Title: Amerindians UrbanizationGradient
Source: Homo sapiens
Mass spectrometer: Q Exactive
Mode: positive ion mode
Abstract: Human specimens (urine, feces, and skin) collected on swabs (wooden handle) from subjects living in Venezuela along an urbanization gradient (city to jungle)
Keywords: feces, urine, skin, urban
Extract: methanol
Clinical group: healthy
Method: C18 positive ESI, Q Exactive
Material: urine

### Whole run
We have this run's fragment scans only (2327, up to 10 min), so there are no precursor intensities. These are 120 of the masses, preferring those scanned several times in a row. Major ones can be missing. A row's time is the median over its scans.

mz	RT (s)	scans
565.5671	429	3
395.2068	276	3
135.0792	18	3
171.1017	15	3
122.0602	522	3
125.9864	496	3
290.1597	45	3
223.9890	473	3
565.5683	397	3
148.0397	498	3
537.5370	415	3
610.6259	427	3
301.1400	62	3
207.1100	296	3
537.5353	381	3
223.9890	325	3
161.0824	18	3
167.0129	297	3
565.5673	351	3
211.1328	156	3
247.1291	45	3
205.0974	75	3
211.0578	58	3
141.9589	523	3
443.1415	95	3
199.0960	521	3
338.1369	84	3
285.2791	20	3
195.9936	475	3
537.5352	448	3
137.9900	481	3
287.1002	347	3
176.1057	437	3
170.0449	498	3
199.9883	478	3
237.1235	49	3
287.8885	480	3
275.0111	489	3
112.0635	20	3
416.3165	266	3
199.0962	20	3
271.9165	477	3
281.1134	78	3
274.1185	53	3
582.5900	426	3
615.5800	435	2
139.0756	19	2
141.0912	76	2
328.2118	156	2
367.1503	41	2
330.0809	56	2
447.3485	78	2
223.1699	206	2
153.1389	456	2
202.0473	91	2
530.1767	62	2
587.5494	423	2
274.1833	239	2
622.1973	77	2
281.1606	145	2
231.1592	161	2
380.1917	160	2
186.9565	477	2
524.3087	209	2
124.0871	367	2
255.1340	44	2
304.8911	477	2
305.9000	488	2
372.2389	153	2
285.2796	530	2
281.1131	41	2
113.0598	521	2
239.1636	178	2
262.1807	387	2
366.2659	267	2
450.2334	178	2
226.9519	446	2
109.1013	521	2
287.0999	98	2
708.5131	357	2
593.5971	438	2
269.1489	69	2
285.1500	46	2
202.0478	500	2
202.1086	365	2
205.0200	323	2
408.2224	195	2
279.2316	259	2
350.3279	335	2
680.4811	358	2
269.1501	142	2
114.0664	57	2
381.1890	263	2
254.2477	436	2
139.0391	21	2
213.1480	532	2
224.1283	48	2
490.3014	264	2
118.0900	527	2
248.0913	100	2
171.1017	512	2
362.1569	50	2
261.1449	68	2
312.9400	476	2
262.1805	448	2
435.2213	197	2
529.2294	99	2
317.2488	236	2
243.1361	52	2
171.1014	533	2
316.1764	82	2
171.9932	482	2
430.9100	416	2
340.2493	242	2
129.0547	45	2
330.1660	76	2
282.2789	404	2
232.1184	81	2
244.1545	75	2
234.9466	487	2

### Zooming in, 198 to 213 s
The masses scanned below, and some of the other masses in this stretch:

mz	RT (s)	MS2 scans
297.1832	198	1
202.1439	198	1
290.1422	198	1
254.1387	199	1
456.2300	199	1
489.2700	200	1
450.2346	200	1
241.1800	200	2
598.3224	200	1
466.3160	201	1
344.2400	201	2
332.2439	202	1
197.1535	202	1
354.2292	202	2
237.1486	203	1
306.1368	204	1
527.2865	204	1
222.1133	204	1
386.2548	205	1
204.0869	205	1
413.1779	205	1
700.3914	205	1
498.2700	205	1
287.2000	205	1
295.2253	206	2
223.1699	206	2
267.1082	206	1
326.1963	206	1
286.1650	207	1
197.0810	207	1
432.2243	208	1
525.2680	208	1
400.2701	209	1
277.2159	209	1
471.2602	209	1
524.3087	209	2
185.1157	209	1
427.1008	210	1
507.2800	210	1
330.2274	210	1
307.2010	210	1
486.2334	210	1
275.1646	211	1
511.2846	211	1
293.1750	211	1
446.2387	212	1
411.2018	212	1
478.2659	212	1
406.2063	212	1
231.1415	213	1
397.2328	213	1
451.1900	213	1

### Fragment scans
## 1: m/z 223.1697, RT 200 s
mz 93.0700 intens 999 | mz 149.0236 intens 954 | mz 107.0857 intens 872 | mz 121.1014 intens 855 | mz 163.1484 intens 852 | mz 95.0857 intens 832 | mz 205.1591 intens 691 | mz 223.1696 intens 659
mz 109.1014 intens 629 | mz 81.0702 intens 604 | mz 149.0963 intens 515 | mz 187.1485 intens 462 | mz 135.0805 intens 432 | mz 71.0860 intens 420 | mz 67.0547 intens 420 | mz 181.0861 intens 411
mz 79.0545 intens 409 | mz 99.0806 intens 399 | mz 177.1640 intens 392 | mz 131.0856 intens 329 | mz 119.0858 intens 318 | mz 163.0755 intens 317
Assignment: Composition C14H23O2+; not identified further. Confidence 0.97.
Fragment ions:
- 67.0547 = C5H7+
- 71.0860 = C5H11+
- 79.0545 = C6H7+
- 81.0702 = C6H9+
- 93.0700 = C7H9+
- 95.0857 = C7H11+
- 99.0806 = C6H11O+
- 107.0857 = C8H11+
- 109.1014 = C8H13+
- 119.0858 = C9H11+
- 121.1014 = C9H13+
- 135.0805 = C9H11O+
- 149.0963 = C10H13O+
- 163.1484 = C12H19+
- 177.1640 = C13H21+
- 187.1485 = C14H19+
- 205.1591 = C14H21O+
- 223.1696 = C14H23O2+ precursor

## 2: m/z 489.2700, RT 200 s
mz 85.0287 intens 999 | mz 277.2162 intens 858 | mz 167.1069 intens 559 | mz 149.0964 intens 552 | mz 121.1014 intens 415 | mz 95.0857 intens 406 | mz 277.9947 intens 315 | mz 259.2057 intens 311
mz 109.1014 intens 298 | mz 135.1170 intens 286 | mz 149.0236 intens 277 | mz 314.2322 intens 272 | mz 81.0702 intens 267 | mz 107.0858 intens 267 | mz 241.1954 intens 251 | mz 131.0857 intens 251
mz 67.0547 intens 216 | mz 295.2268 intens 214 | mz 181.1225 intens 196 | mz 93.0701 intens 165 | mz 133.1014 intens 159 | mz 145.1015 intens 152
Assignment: Ion C24H41O10+, likely [M+H]+ of C24H40O10; structure open. Confidence 0.79. Likely class: Fatty Acyls.
Fragment ions:
- 67.0547 = C5H7+
- 81.0702 = C6H9+
- 85.0287 = C4H5O2+
- 93.0701 = C7H9+
- 95.0857 = C7H11+
- 107.0858 = C8H11+
- 109.1014 = C8H13+
- 121.1014 = C9H13+
- 131.0857 = C10H11+
- 133.1014 = C10H13+
- 135.1170 = C10H15+
- 145.1015 = C11H13+
- 149.0236 = C8H5O3+
- 149.0964 = C10H13O+
- 167.1069 = C10H15O2+
- 181.1225 = C11H17O2+
- 241.1954 = C18H25+
- 259.2057 = C18H27O+
- 277.2162 = C18H29O2+
- 295.2268 = C18H31O3+

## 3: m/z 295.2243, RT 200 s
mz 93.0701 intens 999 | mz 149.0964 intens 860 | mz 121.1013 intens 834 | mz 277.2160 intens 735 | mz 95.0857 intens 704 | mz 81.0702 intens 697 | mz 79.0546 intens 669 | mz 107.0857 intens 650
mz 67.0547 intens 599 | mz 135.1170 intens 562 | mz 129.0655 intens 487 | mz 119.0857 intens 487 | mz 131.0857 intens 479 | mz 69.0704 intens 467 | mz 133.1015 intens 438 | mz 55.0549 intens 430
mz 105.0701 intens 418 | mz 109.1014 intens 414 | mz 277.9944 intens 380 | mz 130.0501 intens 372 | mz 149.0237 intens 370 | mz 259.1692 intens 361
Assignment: Ranked ion formulas (unconfirmed): C16H32NaO3+, score 0.12. Small ions: 95.0857 C7H11+, 93.0701 C7H9+, 81.0702 C6H9+, 79.0546 C6H7+, 69.0704 C5H9+, 67.0547 C5H7+, 55.0549 C4H7+.

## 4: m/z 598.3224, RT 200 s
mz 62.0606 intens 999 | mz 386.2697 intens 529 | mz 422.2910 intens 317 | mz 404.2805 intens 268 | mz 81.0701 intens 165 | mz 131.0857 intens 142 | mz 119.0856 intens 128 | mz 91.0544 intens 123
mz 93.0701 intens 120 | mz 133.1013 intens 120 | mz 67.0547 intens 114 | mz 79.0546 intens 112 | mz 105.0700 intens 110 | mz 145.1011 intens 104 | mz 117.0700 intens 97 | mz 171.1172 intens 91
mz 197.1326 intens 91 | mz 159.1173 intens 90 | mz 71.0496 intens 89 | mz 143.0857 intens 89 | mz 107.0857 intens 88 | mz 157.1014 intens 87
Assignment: Ranked ion formulas (unconfirmed): C30H48NO11+, score 0.52. Assuming C30H48NO11+: fragment formulas: 422.2910 C24H40NO5+, 404.2805 C24H38NO4+, 386.2697 C24H36NO3+, 197.1326 C15H17+, 171.1172 C13H15+, 159.1173 C12H15+, 157.1014 C12H13+, 145.1011 C11H13+, 143.0857 C11H11+, 133.1013 C10H13+, 131.0857 C10H11+, 119.0856 C9H11+, 117.0700 C9H9+, 107.0857 C8H11+, 105.0700 C8H9+, 93.0701 C7H9+, 91.0544 C7H7+, 81.0701 C6H9+, 79.0546 C6H7+, 71.0496 C4H7O+, 67.0547 C5H7+. Neutral losses: C6H8O6 to 422.2910.

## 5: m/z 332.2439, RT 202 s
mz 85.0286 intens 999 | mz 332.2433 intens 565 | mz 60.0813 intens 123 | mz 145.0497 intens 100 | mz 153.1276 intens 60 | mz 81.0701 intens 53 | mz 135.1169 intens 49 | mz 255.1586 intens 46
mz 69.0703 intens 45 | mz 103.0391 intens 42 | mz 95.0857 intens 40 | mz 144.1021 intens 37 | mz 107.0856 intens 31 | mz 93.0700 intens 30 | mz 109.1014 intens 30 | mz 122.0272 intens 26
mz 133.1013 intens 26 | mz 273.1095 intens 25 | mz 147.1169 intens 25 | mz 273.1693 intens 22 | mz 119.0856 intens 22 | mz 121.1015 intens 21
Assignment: acylcarnitine; CAR 10:0;O; C17H33NO5; [M+H]+.
Fragment ions:
- 60.0813 = C3H10N+
- 69.0703 = C5H9+
- 81.0701 = C6H9+
- 85.0286 = C4H5O2+
- 95.0857 = C7H11+
- 103.0391 = C4H7O3+
- 135.1169 = C10H15+
- 145.0497 = C6H9O4+
- 153.1276 = C10H17O+
- 255.1586 = C14H23O4+
- 332.2433 = C17H34NO5+ precursor

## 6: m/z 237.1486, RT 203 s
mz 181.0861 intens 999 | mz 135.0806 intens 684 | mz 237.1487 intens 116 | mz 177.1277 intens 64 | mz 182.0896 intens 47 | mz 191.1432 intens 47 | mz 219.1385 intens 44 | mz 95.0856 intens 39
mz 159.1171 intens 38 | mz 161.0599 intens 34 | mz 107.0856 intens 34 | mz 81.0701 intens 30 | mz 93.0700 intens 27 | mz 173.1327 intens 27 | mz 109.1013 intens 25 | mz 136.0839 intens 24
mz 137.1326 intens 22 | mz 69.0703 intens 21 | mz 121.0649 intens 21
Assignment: Composition C14H21O3+; not identified further. Confidence 1.00.
Fragment ions:
- 135.0806 = C9H11O+
- 177.1277 = C12H17O+
- 181.0861 = C10H13O3+
- 191.1432 = C13H19O+
- 219.1385 = C14H19O2+
- 237.1487 = C14H21O3+ precursor

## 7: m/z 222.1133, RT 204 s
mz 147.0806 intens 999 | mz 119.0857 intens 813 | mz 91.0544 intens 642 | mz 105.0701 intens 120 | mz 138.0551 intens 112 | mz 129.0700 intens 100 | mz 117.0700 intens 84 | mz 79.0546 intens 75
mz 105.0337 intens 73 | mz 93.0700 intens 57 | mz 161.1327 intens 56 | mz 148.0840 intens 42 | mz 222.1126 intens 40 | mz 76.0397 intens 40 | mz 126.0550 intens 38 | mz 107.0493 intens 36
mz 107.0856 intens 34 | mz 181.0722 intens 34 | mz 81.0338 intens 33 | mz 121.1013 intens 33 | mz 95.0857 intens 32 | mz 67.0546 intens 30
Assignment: Composition C12H16NO3+; not identified further. Confidence 1.00. Likely class: Carboxylic acids and derivatives.
Fragment ions:
- 76.0397 = C2H6NO2+
- 79.0546 = C6H7+
- 91.0544 = C7H7+
- 93.0700 = C7H9+
- 105.0337 = C7H5O+
- 105.0701 = C8H9+
- 117.0700 = C9H9+
- 119.0857 = C9H11+
- 129.0700 = C10H9+
- 138.0551 = C7H8NO2+
- 147.0806 = C10H11O+
- 222.1126 = C12H16NO3+ precursor

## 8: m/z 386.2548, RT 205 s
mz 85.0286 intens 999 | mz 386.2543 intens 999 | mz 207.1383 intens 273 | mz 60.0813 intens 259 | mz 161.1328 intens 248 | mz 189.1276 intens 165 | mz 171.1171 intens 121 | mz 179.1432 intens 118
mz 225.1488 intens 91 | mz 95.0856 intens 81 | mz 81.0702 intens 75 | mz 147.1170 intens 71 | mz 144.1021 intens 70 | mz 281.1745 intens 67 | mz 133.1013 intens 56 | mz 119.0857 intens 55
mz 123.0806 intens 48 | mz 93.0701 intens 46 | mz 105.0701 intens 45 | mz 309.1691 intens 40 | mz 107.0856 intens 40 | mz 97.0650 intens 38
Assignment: Lipid: CAR 13:2;O2 (C20H35NO6, [M+H]+).
Fragment ions:
- 60.0813 = C3H10N+
- 81.0702 = C6H9+
- 85.0286 = C4H5O2+
- 93.0701 = C7H9+
- 95.0856 = C7H11+
- 105.0701 = C8H9+
- 107.0856 = C8H11+
- 119.0857 = C9H11+
- 123.0806 = C8H11O+
- 133.1013 = C10H13+
- 144.1021 = C7H14NO2+
- 147.1170 = C11H15+
- 161.1328 = C12H17+
- 171.1171 = C13H15+
- 179.1432 = C12H19O+
- 189.1276 = C13H17O+
- 207.1383 = C13H19O2+
- 225.1488 = C13H21O3+
- 281.1745 = C16H25O4+
- 309.1691 = C17H25O5+
- 386.2543 = C20H36NO6+ precursor

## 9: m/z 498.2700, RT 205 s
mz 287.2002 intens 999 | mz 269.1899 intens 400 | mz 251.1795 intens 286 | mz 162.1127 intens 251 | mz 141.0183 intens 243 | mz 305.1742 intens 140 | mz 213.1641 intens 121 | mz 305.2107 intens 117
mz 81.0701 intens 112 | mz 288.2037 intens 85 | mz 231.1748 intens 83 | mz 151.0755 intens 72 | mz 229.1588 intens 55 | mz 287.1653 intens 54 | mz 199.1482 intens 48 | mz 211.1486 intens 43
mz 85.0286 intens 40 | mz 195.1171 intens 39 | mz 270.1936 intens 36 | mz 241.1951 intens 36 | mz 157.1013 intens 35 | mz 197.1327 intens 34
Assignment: Composition C25H40NO9+; not identified further. Confidence 0.93. Likely class: Steroids and steroid derivatives.
Fragment ions:
- 81.0701 = C6H9+
- 85.0286 = C4H5O2+
- 141.0183 = C6H5O4+
- 151.0755 = C9H11O2+
- 162.1127 = C7H16NO3+
- 199.1482 = C15H19+
- 211.1486 = C16H19+
- 213.1641 = C16H21+
- 229.1588 = C16H21O+
- 231.1748 = C16H23O+
- 251.1795 = C19H23+
- 269.1899 = C19H25O+
- 287.1653 = C18H23O3+
- 287.2002 = C19H27O2+
- 305.1742 = C18H25O4+
- 305.2107 = C19H29O3+

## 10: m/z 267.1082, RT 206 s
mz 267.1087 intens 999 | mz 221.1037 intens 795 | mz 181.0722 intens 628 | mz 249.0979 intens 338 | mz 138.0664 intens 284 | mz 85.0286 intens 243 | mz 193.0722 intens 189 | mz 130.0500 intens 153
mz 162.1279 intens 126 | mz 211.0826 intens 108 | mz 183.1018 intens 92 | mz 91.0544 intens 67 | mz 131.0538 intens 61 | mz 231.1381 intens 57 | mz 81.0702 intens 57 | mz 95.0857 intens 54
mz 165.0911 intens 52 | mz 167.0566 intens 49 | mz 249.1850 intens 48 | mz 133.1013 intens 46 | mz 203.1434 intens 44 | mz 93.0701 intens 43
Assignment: [M+H]+ of C11H14N4O4; probably 1-(3-carboxypropyl)-3,7-dimethylxanthine, Cn1cnc2c1c(=O)n(CCCC(=O)O)c(=O)n2C or a near isomer. Confidence 0.86. Likely class: Imidazopyrimidines.
Fragment ions:
- 81.0702 = C6H9+
- 85.0286 = C4H5O2+
- 91.0544 = C7H7+
- 93.0701 = C7H9+
- 95.0857 = C7H11+
- 130.0500 = C5H8NO3+
- 138.0664 = C6H8N3O+
- 167.0566 = C6H7N4O2+
- 181.0722 = C7H9N4O2+
- 193.0722 = C8H9N4O2+
- 211.0826 = C8H11N4O3+
- 221.1037 = C10H13N4O2+
- 249.0979 = C11H13N4O3+
- 267.1087 = C11H15N4O4+ precursor
Possible structures for C11H14N4O4 [M+H]+ (probability):
- 1-(3-carboxypropyl)-3,7-dimethylxanthine, Cn1cnc2c1c(=O)n(CCCC(=O)O)c(=O)n2C: 0.37
- none of these: 0.63

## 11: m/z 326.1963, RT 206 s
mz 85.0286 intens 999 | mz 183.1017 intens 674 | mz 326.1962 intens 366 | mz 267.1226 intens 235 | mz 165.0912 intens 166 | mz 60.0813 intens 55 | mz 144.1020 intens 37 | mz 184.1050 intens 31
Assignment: Level 3: CAR 10:3;O | C17H27NO5 | [M+H]+. Only the carbons, unsaturation and extra oxygens of the chain are known.
Fragment ions:
- 60.0813 = C3H10N+
- 85.0286 = C4H5O2+
- 165.0912 = C10H13O2+
- 183.1017 = C10H15O3+
- 267.1226 = C14H19O5+
- 326.1962 = C17H28NO5+ precursor

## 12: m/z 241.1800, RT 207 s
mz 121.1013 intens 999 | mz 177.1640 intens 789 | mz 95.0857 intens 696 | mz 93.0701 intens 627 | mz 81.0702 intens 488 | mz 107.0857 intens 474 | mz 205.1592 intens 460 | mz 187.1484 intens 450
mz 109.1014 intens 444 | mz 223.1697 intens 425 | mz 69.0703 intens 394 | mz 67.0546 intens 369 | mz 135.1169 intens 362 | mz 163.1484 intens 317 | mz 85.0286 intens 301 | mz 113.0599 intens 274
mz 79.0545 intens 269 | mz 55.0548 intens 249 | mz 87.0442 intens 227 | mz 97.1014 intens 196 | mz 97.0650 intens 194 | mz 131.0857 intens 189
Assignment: Composition C14H25O3+; not identified further. Confidence 0.99.
Fragment ions:
- 55.0548 = C4H7+
- 67.0546 = C5H7+
- 69.0703 = C5H9+
- 79.0545 = C6H7+
- 81.0702 = C6H9+
- 85.0286 = C4H5O2+
- 87.0442 = C4H7O2+
- 93.0701 = C7H9+
- 95.0857 = C7H11+
- 97.0650 = C6H9O+
- 97.1014 = C7H13+
- 107.0857 = C8H11+
- 109.1014 = C8H13+
- 113.0599 = C6H9O2+
- 121.1013 = C9H13+
- 131.0857 = C10H11+
- 135.1169 = C10H15+
- 163.1484 = C12H19+
- 177.1640 = C13H21+
- 187.1484 = C14H19+
- 205.1592 = C14H21O+
- 223.1697 = C14H23O2+

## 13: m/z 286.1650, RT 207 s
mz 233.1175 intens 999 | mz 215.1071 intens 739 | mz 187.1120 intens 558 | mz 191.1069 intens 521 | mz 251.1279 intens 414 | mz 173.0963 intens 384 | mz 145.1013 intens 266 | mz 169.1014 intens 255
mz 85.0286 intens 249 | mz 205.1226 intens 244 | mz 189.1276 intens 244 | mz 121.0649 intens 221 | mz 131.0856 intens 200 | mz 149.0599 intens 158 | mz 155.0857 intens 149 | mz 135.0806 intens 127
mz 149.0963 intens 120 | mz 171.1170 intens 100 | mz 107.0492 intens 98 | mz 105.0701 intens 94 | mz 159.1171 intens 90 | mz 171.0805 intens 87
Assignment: Ion C14H24NO5+, likely [M+NH4]+ of C14H20O5; structure open. Confidence 0.96.
Fragment ions:
- 85.0286 = C4H5O2+
- 105.0701 = C8H9+
- 107.0492 = C7H7O+
- 121.0649 = C8H9O+
- 131.0856 = C10H11+
- 135.0806 = C9H11O+
- 145.1013 = C11H13+
- 149.0599 = C9H9O2+
- 149.0963 = C10H13O+
- 155.0857 = C12H11+
- 159.1171 = C12H15+
- 169.1014 = C13H13+
- 171.0805 = C12H11O+
- 171.1170 = C13H15+
- 173.0963 = C12H13O+
- 187.1120 = C13H15O+
- 189.1276 = C13H17O+
- 191.1069 = C12H15O2+
- 205.1226 = C13H17O2+
- 215.1071 = C14H15O2+
- 233.1175 = C14H17O3+
- 251.1279 = C14H19O4+

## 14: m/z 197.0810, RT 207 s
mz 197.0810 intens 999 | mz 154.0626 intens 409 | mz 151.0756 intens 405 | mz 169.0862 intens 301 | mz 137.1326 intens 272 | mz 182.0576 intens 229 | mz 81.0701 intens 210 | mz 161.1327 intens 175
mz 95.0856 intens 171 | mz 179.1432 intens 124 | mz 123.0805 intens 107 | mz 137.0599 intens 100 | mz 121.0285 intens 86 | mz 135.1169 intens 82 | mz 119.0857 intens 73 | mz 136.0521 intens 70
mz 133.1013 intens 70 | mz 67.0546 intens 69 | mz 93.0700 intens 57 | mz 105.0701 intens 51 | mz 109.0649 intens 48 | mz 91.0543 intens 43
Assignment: Composition C10H13O4+; not identified further. Confidence 1.00.
Fragment ions:
- 67.0546 = C5H7+
- 81.0701 = C6H9+
- 91.0543 = C7H7+
- 93.0700 = C7H9+
- 95.0856 = C7H11+
- 105.0701 = C8H9+
- 109.0649 = C7H9O+
- 119.0857 = C9H11+
- 121.0285 = C7H5O2+
- 123.0805 = C8H11O+
- 136.0521 = C8H8O2+•
- 137.0599 = C8H9O2+
- 151.0756 = C9H11O2+
- 154.0626 = C8H10O3+•
- 169.0862 = C9H13O3+
- 182.0576 = C9H10O4+•
- 197.0810 = C10H13O4+ precursor

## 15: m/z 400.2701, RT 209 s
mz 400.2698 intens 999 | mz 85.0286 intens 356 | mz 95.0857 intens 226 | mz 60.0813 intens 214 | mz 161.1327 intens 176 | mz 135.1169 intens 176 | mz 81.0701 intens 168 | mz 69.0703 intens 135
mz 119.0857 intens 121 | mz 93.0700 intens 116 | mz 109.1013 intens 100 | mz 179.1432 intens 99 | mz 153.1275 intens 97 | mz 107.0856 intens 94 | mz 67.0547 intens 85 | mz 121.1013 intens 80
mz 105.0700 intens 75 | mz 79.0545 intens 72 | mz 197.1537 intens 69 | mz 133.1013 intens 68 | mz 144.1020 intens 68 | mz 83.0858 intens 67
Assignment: Lipid: CAR 14:2;O2 (C21H37NO6, [M+H]+).
Fragment ions:
- 60.0813 = C3H10N+
- 67.0547 = C5H7+
- 69.0703 = C5H9+
- 79.0545 = C6H7+
- 81.0701 = C6H9+
- 83.0858 = C6H11+
- 85.0286 = C4H5O2+
- 93.0700 = C7H9+
- 95.0857 = C7H11+
- 105.0700 = C8H9+
- 107.0856 = C8H11+
- 109.1013 = C8H13+
- 119.0857 = C9H11+
- 121.1013 = C9H13+
- 133.1013 = C10H13+
- 135.1169 = C10H15+
- 144.1020 = C7H14NO2+
- 153.1275 = C10H17O+
- 161.1327 = C12H17+
- 179.1432 = C12H19O+
- 197.1537 = C12H21O2+
- 400.2698 = C21H38NO6+ precursor

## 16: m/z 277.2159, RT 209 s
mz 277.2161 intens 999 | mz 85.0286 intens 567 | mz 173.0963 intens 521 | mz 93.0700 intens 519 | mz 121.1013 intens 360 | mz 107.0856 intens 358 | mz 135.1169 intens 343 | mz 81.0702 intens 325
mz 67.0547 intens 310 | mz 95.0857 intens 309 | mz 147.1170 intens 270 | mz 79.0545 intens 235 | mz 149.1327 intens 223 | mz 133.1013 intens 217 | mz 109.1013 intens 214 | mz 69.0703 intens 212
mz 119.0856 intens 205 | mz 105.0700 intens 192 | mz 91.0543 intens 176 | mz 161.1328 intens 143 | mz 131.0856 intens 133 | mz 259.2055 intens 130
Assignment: Composition C18H29O2+; not identified further. Confidence 1.00.
Fragment ions:
- 67.0547 = C5H7+
- 69.0703 = C5H9+
- 79.0545 = C6H7+
- 81.0702 = C6H9+
- 85.0286 = C4H5O2+
- 91.0543 = C7H7+
- 93.0700 = C7H9+
- 95.0857 = C7H11+
- 105.0700 = C8H9+
- 107.0856 = C8H11+
- 109.1013 = C8H13+
- 119.0856 = C9H11+
- 121.1013 = C9H13+
- 131.0856 = C10H11+
- 133.1013 = C10H13+
- 135.1169 = C10H15+
- 147.1170 = C11H15+
- 149.1327 = C11H17+
- 161.1328 = C12H17+
- 259.2055 = C18H27O+
- 277.2161 = C18H29O2+ precursor

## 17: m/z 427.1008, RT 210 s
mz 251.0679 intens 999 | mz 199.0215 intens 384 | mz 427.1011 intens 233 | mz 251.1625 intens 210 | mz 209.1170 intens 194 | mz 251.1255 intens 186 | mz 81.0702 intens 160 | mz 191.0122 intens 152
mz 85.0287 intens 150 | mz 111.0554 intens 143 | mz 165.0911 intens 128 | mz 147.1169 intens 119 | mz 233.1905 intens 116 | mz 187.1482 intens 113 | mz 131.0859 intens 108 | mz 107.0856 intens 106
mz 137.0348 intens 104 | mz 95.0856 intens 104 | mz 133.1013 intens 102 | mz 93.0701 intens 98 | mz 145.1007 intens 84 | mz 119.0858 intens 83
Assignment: [M+Na]+ of C20H20O9; a weak lead is Resveratrol-3-O-glucuronide, O=C(O)C1OC(Oc2cc(O)cc(C=Cc3ccc(O)cc3)c2)C(O)C(O)C1O or something close to it. Confidence 0.52.
Fragment ions:
- 81.0702 = C6H9+
- 85.0287 = C4H5O2+
- 93.0701 = C7H9+
- 95.0856 = C7H11+
- 107.0856 = C8H11+
- 119.0858 = C9H11+
- 131.0859 = C10H11+
- 133.1013 = C10H13+
- 145.1007 = C11H13+
- 147.1169 = C11H15+
- 165.0911 = C10H13O2+
- 199.0215 = C6H8NaO6+
- 209.1170 = C12H17O3+
- 251.0679 = C14H12NaO3+
- 427.1011 = C20H20NaO9+ precursor
Possible structures for C20H20O9 [M+Na]+ (probability):
- Resveratrol-3-O-glucuronide, O=C(O)C1OC(Oc2cc(O)cc(C=Cc3ccc(O)cc3)c2)C(O)C(O)C1O: 0.34
- Resveratrol 4'-O-glucuronide, O=C(O)C1OC(Oc2ccc(C=Cc3cc(O)cc(O)c3)cc2)C(O)C(O)C1O: 0.22
- none of these: 0.44

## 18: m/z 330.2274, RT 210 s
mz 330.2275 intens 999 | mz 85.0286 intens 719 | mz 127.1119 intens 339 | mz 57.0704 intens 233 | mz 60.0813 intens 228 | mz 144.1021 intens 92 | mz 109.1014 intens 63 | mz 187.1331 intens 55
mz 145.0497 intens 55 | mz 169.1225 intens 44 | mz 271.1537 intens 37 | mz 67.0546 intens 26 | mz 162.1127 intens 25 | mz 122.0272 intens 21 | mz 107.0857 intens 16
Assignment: Lipid: CAR 10:1;O (C17H31NO5, [M+H]+). The places of the oxygens and of any double bond are not determined.
Fragment ions:
- 57.0704 = C4H9+
- 60.0813 = C3H10N+
- 85.0286 = C4H5O2+
- 109.1014 = C8H13+
- 127.1119 = C8H15O+
- 144.1021 = C7H14NO2+
- 145.0497 = C6H9O4+
- 169.1225 = C10H17O2+
- 187.1331 = C10H19O3+
- 271.1537 = C14H23O5+
- 330.2275 = C17H32NO5+ precursor

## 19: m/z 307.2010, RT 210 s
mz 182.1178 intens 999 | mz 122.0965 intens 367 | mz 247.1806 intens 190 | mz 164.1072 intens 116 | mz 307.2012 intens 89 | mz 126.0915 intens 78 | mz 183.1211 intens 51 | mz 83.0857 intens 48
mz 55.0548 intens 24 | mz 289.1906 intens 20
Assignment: Ion formula probably C17H27N2O3+. Confidence 0.51.
Fragment ions:
- 83.0857 = C6H11+
- 122.0965 = C8H12N+
- 126.0915 = C7H12NO+
- 164.1072 = C10H14NO+
- 182.1178 = C10H16NO2+
- 247.1806 = C15H23N2O+
- 307.2012 = C17H27N2O3+ precursor

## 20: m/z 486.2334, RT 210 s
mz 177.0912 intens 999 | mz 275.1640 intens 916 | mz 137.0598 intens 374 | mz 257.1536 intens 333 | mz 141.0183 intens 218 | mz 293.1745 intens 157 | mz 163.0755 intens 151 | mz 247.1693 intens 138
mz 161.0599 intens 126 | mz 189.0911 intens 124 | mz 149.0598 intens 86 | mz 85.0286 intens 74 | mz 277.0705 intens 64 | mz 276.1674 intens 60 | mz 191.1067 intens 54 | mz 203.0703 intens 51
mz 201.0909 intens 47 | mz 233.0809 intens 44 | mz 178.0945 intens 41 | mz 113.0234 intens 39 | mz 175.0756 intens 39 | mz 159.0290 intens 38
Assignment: Ion C23H36NO10+, likely [M+NH4]+ of C23H32O10; structure open. Confidence 0.98.
Fragment ions:
- 85.0286 = C4H5O2+
- 137.0598 = C8H9O2+
- 141.0183 = C6H5O4+
- 149.0598 = C9H9O2+
- 161.0599 = C10H9O2+
- 163.0755 = C10H11O2+
- 177.0912 = C11H13O2+
- 189.0911 = C12H13O2+
- 191.1067 = C12H15O2+
- 201.0909 = C13H13O2+
- 203.0703 = C12H11O3+
- 233.0809 = C13H13O4+
- 247.1693 = C16H23O2+
- 257.1536 = C17H21O2+
- 275.1640 = C17H23O3+
- 293.1745 = C17H25O4+

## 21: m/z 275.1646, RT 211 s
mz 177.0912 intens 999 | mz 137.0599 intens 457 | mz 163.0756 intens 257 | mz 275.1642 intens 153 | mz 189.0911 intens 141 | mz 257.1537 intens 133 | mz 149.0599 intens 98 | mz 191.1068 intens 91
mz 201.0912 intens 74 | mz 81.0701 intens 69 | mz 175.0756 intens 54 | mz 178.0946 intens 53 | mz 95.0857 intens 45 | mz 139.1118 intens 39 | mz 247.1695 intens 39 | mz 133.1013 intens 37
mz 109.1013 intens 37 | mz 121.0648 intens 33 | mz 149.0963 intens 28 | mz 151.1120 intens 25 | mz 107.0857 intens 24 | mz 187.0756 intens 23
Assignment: Composition C17H23O3+; not identified further. Confidence 1.00.
Fragment ions:
- 81.0701 = C6H9+
- 95.0857 = C7H11+
- 137.0599 = C8H9O2+
- 149.0599 = C9H9O2+
- 163.0756 = C10H11O2+
- 175.0756 = C11H11O2+
- 177.0912 = C11H13O2+
- 189.0911 = C12H13O2+
- 191.1068 = C12H15O2+
- 201.0912 = C13H13O2+
- 257.1537 = C17H21O2+
- 275.1642 = C17H23O3+ precursor

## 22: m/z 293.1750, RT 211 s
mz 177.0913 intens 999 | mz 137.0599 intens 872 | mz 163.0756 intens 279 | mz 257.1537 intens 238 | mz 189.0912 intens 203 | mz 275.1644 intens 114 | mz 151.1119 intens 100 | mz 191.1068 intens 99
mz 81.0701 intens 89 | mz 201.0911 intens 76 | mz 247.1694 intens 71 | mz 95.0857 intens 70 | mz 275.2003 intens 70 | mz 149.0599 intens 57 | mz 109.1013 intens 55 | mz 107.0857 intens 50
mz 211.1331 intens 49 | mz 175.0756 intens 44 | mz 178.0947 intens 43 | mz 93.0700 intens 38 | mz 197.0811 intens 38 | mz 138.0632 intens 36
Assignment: Composition C17H25O4+; not identified further. Confidence 0.99.
Fragment ions:
- 81.0701 = C6H9+
- 95.0857 = C7H11+
- 107.0857 = C8H11+
- 109.1013 = C8H13+
- 137.0599 = C8H9O2+
- 149.0599 = C9H9O2+
- 151.1119 = C10H15O+
- 163.0756 = C10H11O2+
- 175.0756 = C11H11O2+
- 177.0913 = C11H13O2+
- 189.0912 = C12H13O2+
- 191.1068 = C12H15O2+
- 211.1331 = C12H19O3+
- 247.1694 = C16H23O2+
- 257.1537 = C17H21O2+
- 275.1644 = C17H23O3+

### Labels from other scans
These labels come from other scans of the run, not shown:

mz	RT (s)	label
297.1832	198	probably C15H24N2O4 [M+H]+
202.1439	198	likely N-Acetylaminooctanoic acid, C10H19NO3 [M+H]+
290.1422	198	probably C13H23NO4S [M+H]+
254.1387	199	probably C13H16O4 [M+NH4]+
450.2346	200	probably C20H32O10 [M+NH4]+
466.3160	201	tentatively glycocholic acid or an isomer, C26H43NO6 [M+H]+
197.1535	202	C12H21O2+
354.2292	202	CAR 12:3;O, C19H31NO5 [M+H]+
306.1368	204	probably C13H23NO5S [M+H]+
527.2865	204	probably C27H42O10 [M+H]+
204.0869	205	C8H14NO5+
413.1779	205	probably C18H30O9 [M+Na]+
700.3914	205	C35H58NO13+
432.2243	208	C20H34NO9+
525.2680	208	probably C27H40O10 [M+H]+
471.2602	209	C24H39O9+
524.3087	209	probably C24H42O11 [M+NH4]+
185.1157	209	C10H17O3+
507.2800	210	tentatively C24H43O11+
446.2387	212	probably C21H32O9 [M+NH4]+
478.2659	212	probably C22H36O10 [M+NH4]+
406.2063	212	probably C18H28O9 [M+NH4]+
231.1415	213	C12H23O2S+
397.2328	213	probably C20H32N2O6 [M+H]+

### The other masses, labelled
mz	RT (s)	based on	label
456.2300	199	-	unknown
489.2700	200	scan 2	probably C24H40O10 [M+H]+
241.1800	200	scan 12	C14H25O3+
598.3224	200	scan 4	unknown
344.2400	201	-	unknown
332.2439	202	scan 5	CAR 10:0;O, C17H33NO5 [M+H]+
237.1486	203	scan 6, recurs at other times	C14H21O3+ (perhaps background, or a peak's tail)
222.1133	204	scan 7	C12H16NO3+
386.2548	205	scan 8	CAR 13:2;O2, C20H35NO6 [M+H]+
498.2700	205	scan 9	C25H40NO9+
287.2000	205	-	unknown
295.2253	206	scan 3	unknown
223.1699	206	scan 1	C14H23O2+
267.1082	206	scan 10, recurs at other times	likely 1-(3-carboxypropyl)-3,7-dimethylxanthine or an isomer, C11H14N4O4 [M+H]+ (perhaps background, or a peak's tail)
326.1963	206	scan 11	CAR 10:3;O, C17H27NO5 [M+H]+
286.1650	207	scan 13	probably C14H20O5 [M+NH4]+
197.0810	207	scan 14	C10H13O4+
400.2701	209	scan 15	CAR 14:2;O2, C21H37NO6 [M+H]+
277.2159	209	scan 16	C18H29O2+
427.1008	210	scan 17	tentatively Resveratrol-3-O-glucuronide or an isomer, C20H20O9 [M+Na]+
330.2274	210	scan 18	CAR 10:1;O, C17H31NO5 [M+H]+
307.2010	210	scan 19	tentatively C17H27N2O3+
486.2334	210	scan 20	probably C23H32O10 [M+NH4]+
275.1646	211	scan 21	C17H23O3+
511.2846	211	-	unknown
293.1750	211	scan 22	C17H25O4+
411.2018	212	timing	probably [M+H-H2O]+ of the molecule that gives 446.2387 (C21H32O9)
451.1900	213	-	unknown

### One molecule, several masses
- At 212 s, 2 masses probably come from one molecule, C21H32O9: 446.2387 [M+NH4]+ and 411.2018 [M+H-H2O]+.